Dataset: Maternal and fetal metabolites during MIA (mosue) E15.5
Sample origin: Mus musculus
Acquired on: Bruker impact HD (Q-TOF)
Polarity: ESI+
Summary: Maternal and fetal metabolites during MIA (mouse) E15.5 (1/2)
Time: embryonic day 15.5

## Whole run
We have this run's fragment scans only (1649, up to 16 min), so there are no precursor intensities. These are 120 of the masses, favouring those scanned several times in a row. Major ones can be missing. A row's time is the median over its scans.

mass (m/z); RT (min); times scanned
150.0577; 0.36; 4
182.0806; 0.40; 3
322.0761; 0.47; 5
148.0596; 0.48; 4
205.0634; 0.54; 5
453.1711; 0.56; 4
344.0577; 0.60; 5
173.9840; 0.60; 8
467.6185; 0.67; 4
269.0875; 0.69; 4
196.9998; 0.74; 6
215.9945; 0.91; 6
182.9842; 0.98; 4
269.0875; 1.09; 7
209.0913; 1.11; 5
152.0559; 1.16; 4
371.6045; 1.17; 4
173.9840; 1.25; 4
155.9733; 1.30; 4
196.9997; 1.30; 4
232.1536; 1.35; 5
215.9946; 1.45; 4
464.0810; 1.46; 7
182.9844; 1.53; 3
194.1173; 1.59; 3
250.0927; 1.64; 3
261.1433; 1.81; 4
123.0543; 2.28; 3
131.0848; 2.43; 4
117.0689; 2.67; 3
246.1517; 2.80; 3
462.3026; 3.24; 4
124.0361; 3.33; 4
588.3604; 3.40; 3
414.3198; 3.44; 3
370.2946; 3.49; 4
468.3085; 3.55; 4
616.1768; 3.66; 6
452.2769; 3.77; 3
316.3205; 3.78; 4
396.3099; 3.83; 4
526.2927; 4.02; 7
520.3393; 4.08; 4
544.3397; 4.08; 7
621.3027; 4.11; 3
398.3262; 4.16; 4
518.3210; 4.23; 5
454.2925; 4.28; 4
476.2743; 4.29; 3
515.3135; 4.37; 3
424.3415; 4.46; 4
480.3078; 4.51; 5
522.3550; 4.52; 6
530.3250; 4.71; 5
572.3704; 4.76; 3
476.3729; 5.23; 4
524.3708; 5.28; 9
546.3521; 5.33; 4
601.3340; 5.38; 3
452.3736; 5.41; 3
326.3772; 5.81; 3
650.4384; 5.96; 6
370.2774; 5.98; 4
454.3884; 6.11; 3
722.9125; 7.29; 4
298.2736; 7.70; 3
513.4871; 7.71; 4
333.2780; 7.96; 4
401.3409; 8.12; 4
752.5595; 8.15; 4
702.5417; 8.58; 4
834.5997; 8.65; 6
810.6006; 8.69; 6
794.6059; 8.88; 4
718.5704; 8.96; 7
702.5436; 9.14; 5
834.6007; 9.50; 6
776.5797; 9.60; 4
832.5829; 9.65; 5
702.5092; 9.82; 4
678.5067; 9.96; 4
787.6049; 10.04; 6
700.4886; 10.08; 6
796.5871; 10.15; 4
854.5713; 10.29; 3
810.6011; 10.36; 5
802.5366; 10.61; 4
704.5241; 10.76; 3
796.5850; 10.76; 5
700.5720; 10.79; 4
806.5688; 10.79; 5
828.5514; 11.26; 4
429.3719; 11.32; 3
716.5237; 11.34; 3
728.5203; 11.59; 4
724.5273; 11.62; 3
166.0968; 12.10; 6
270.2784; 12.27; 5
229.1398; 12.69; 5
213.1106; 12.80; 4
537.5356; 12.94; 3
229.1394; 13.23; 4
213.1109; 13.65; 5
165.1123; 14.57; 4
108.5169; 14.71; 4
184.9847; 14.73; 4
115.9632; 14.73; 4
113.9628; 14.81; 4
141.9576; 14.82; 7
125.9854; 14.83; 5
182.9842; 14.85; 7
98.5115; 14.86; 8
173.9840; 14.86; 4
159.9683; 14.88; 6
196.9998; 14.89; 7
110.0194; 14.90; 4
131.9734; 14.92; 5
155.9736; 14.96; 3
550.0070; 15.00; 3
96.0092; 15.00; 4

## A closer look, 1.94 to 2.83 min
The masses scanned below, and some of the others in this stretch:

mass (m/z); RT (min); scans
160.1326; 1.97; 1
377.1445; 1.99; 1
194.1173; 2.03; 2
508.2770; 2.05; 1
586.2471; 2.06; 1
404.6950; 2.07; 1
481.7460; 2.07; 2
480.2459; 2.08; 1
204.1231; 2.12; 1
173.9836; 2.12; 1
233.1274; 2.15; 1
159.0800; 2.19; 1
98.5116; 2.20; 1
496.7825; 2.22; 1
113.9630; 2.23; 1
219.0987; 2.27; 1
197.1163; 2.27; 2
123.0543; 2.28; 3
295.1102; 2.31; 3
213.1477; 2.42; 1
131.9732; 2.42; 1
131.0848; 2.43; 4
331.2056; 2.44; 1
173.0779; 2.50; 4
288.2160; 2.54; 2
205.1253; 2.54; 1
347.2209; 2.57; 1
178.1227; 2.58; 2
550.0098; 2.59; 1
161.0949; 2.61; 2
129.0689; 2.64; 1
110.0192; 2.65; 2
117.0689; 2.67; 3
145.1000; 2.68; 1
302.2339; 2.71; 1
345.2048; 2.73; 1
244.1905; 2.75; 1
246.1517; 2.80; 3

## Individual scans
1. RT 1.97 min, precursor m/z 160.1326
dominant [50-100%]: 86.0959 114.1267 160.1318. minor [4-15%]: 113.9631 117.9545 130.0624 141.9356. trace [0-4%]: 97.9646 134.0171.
Ion formula C8H18NO2+; adduct and structure open. Estimated probability 1.00.
Fragment ions:
- 86.0959 = C5H12N+ loss of C3H6O2
- 114.1267 = C7H16N+ loss of CH2O2
- 160.1318 = precursor

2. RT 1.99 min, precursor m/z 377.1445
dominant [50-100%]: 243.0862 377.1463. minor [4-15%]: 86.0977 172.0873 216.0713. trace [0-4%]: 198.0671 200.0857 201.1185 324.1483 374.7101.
Tentatively Riboflavin, Cc1cc2nc3c(=O)[nH]c(=O)nc-3n(CC(O)C(O)C(O)CO)c2cc1C (C17H20N4O6, [M+H]+). Estimated probability 0.52. Class: Pteridines and derivatives. This scan alone may not settle the call.
Fragment ions:
- 200.0857 = C4H14N3O6+ loss of C13H7N
- 377.1463 = precursor
Possible structures for C17H20N4O6 [M+H]+ (probability):
- 52% Riboflavin, Cc1cc2nc3c(=O)[nH]c(=O)nc-3n(CC(O)C(O)C(O)CO)c2cc1C
- 6% Cc1ccc2c(nc3c(=O)[nH]c(=O)nc-3n2CC(O)C(O)C(O)CO)c1C
- 42% other

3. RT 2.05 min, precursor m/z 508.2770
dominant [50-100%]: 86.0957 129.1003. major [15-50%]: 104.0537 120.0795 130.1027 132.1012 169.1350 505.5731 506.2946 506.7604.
Low-mass fragments fit 120.0795 C8H10N+, 86.0957 C5H12N+. Commonly read as 120.0795 (phenylalanine immonium), 86.0957 (leucine or isoleucine immonium), though other structures fit.

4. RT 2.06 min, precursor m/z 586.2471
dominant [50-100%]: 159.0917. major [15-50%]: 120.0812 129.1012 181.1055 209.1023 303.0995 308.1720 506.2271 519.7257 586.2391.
Not annotated.

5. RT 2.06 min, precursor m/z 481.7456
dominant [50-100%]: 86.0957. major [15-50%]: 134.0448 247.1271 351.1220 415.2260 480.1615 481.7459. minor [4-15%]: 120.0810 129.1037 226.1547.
Low-mass fragments fit 120.0810 C8H10N+, 86.0957 C5H12N+. Commonly read as 86.0957 (leucine or isoleucine immonium), though other structures fit.

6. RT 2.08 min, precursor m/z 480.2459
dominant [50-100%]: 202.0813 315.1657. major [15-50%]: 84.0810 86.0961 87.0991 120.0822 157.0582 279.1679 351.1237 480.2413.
Low-mass fragments fit 86.0961 C5H12N+, 84.0810 C5H10N+. Commonly read as 86.0961 (leucine or isoleucine immonium), 84.0810 (lysine or pipecolate immonium), though other structures fit.

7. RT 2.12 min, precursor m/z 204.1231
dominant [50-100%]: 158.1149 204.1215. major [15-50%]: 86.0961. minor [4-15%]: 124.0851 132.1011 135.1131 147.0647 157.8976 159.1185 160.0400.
Ion formula C9H18NO4+; adduct and structure open.

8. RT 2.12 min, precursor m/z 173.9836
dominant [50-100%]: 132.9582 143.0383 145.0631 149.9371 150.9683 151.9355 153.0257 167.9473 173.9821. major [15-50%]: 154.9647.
Reads as inorganic or metal-containing ion. This scan alone may not settle the call. Estimated probability 0.73.

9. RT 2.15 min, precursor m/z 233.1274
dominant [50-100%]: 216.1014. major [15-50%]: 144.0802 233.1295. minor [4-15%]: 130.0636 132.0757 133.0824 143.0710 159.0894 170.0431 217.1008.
Tentatively Tryptophan ethyl ester, CCOC(=O)C(N)Cc1c[nH]c2ccccc12 (C13H16N2O2, [M+H]+). The call may need more than this one scan. Estimated probability 0.53.
Fragment ions:
- 130.0636 = C9H8N+ loss of C4H9NO2
- 144.0802 = C10H10N+ loss of C3H7NO2
- 216.1014 = C13H14NO2+ loss of NH3
- 233.1295 = precursor
Possible structures for C13H16N2O2 [M+H]+ (probability):
- 53% Tryptophan ethyl ester, CCOC(=O)C(N)Cc1c[nH]c2ccccc12
- 47% other

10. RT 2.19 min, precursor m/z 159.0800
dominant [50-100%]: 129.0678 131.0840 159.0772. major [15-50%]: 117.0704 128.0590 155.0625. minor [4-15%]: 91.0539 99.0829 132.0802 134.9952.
Mass differences fit CO to 131.0840, C2H2O to 117.0704. Low-mass fragments fit 91.0539 C7H7+.

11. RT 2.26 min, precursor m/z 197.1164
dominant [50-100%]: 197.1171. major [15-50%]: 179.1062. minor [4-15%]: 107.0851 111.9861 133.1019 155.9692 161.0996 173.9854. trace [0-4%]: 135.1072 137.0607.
Likely Loliolide, CC1(C)CC(O)CC2(C)OC(=O)C=C12 (C11H16O3, [M+H]+).

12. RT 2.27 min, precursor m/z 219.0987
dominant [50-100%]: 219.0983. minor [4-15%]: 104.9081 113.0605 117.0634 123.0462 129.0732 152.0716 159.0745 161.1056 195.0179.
Comes out with scan 11, and together they fit one molecule, C11H16O3, as [M+H]+ there and [M+Na]+ here. That would make the ion C11H16NaO3+.

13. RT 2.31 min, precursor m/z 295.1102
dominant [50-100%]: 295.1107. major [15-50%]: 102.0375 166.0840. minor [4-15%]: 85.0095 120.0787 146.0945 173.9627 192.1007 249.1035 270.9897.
Mass differences fit CH2O2 to 249.1035.

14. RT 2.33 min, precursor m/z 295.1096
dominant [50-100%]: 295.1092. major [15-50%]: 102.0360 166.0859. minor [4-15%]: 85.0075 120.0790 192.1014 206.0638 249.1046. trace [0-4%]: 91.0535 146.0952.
Mass differences fit CH2O2 to 249.1046. Low-mass fragments fit 146.0952 C10H12N+, 91.0535 C7H7+. Commonly read as 91.0535 (benzyl or tropylium), though other structures fit.

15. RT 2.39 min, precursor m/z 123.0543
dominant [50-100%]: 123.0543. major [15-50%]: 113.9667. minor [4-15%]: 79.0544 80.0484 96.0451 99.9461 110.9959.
Likely formula C6H6N2O ([M+H]+, ion C6H7N2O+).

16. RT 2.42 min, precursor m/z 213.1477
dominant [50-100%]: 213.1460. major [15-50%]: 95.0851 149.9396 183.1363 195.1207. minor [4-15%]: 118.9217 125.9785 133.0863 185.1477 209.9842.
Best ion formula, uncertain: C12H21O3+.

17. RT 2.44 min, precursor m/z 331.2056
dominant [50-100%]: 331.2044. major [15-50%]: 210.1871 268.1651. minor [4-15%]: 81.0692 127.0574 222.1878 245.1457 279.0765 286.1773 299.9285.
Low-mass fragments fit 81.0692 C6H9+.

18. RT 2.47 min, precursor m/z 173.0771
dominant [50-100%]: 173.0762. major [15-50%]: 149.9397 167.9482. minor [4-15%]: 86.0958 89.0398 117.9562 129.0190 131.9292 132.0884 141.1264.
No annotation.

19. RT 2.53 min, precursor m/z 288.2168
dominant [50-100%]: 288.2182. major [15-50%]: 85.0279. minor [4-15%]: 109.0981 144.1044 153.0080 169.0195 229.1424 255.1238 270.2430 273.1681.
Mass differences fit C3H9N to 229.1424. Low-mass fragments fit 85.0279 C4H5O2+.

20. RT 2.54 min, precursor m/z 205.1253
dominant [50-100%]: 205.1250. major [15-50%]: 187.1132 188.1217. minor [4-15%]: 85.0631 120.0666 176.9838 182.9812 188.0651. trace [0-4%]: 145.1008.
Best ion formula, uncertain: C10H21O2S+. Estimated probability 0.65.
Fragment ions:
- 187.1132 = C10H19OS+ loss of H2O
- 205.1250 = precursor

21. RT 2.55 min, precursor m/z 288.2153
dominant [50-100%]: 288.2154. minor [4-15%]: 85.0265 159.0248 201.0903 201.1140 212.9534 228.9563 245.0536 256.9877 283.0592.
Ion formula C15H30NO4+; adduct and structure open. This scan alone may not settle the call.

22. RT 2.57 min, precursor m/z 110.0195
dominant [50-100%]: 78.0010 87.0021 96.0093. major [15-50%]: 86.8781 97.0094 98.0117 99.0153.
Reads as inorganic or metal-containing ion. This scan alone may not settle the call. Estimated probability 0.78.

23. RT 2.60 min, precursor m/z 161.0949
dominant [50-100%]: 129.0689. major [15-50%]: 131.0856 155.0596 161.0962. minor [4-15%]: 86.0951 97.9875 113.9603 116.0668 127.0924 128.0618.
Best ion formula, uncertain: C11H13O+. The call may need more than this one scan. Estimated probability 0.62.
Fragment ions:
- 129.0689 = C10H9+ loss of CH4O
- 131.0856 = C10H11+ loss of CH2O
- 161.0962 = precursor

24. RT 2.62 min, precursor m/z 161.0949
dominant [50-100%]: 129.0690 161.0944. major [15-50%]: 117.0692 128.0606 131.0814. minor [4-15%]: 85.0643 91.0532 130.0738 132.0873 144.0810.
Best ion formula, uncertain: C11H13O+. The call may need more than this one scan. Estimated probability 0.68.
Fragment ions:
- 85.0643 = C5H9O+ loss of C6H4
- 91.0532 = C7H7+ loss of C4H6O
- 117.0692 = C9H9+ loss of C2H4O
- 128.0606 = C10H8+•
- 129.0690 = C10H9+ loss of CH4O
- 161.0944 = precursor
Possible structures for C11H14O2 [M+H-H2O]+ (probability):
- 6% 4-methoxy-1,2,3,4-tetrahydronaphthalen-1-ol, COC1CCC(O)c2ccccc21
- 4% 1-(methoxymethyl)-2,3-dihydroinden-1-ol, COCC1(O)CCc2ccccc21
- 90% other

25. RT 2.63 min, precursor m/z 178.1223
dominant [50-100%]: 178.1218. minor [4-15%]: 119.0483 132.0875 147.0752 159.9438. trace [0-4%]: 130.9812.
Ion formula C11H16NO+; adduct and structure open.

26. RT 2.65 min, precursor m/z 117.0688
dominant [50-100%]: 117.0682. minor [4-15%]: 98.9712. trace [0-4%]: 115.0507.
Ion formula C9H9+; adduct and structure open. This scan alone may not settle the call.

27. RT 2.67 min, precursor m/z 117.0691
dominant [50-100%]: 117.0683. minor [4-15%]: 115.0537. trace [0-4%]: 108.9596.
Ion formula C9H9+; adduct and structure open.

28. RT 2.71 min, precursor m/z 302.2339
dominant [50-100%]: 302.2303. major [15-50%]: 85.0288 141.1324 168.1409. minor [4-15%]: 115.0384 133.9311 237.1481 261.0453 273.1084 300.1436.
Low-mass fragments fit 115.0384 C5H7O3+, 85.0288 C4H5O2+.

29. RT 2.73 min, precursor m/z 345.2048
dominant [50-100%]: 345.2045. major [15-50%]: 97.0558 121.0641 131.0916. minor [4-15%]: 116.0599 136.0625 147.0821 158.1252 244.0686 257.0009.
Not annotated.

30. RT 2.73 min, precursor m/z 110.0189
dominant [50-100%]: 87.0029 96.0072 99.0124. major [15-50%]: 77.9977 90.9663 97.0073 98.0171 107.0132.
Reads as inorganic or metal-containing ion. Estimated probability 0.81.

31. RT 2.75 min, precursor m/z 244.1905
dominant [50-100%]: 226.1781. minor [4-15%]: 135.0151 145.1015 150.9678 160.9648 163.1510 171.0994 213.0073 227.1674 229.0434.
Ion formula C13H26NO3+; adduct and structure open. Estimated probability 0.95.
Fragment ions:
- 145.1015 = C11H13+
- 226.1781 = C13H24NO2+ loss of H2O

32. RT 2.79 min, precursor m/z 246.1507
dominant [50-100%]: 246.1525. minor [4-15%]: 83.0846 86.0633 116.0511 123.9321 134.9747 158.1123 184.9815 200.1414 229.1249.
Best ion formula, uncertain: C12H24NO2S+. This scan alone may not settle the call.

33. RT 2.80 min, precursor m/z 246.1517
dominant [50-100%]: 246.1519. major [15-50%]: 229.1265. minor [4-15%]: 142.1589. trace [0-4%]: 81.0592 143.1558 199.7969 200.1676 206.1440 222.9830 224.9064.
Best ion formula, uncertain: C12H24NO2S+. This scan alone may not settle the call.

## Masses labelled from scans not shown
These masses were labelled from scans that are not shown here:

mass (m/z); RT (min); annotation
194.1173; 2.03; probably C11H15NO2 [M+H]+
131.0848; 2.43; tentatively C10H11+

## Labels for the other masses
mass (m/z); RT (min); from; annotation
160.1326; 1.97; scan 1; C8H18NO2+
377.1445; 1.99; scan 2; tentatively Riboflavin, C17H20N4O6 [M+H]+
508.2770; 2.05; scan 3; unassigned
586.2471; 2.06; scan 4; unassigned
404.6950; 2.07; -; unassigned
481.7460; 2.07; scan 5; unassigned
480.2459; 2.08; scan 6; unassigned
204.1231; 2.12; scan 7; probably C9H18NO4+
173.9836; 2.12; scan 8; probably an inorganic or metal-containing ion
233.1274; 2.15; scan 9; tentatively Tryptophan ethyl ester, C13H16N2O2 [M+H]+
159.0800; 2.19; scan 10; unassigned
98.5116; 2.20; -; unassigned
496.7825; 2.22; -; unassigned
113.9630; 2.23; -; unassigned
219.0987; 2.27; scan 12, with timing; probably [M+Na]+ of the molecule that gives 197.1163 (likely Loliolide)
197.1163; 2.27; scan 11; likely Loliolide, C11H16O3 [M+H]+
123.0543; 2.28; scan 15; probably C6H6N2O [M+H]+
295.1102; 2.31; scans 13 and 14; unassigned
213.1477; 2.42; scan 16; tentatively C12H21O3+
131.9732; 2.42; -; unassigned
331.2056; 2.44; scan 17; unassigned
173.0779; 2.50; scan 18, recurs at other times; unassigned (perhaps background, or a peak's tail)
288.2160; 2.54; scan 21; probably C15H30NO4+
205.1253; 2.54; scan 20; tentatively C10H21O2S+
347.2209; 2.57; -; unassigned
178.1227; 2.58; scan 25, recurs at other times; probably C11H16NO+ (perhaps background, or a peak's tail)
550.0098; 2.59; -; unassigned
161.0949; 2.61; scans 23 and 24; tentatively C11H13O+
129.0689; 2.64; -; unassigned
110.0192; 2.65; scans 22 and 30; probably an inorganic or metal-containing ion
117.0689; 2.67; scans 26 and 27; probably C9H9+
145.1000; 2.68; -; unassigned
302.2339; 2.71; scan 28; unassigned
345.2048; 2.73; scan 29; unassigned
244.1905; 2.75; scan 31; C13H26NO3+
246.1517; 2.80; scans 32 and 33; tentatively C12H24NO2S+

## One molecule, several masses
- At 2.27 min, 2 masses probably come from one molecule, likely Loliolide (C11H16O3): 197.1163 [M+H]+ and 219.0987 [M+Na]+.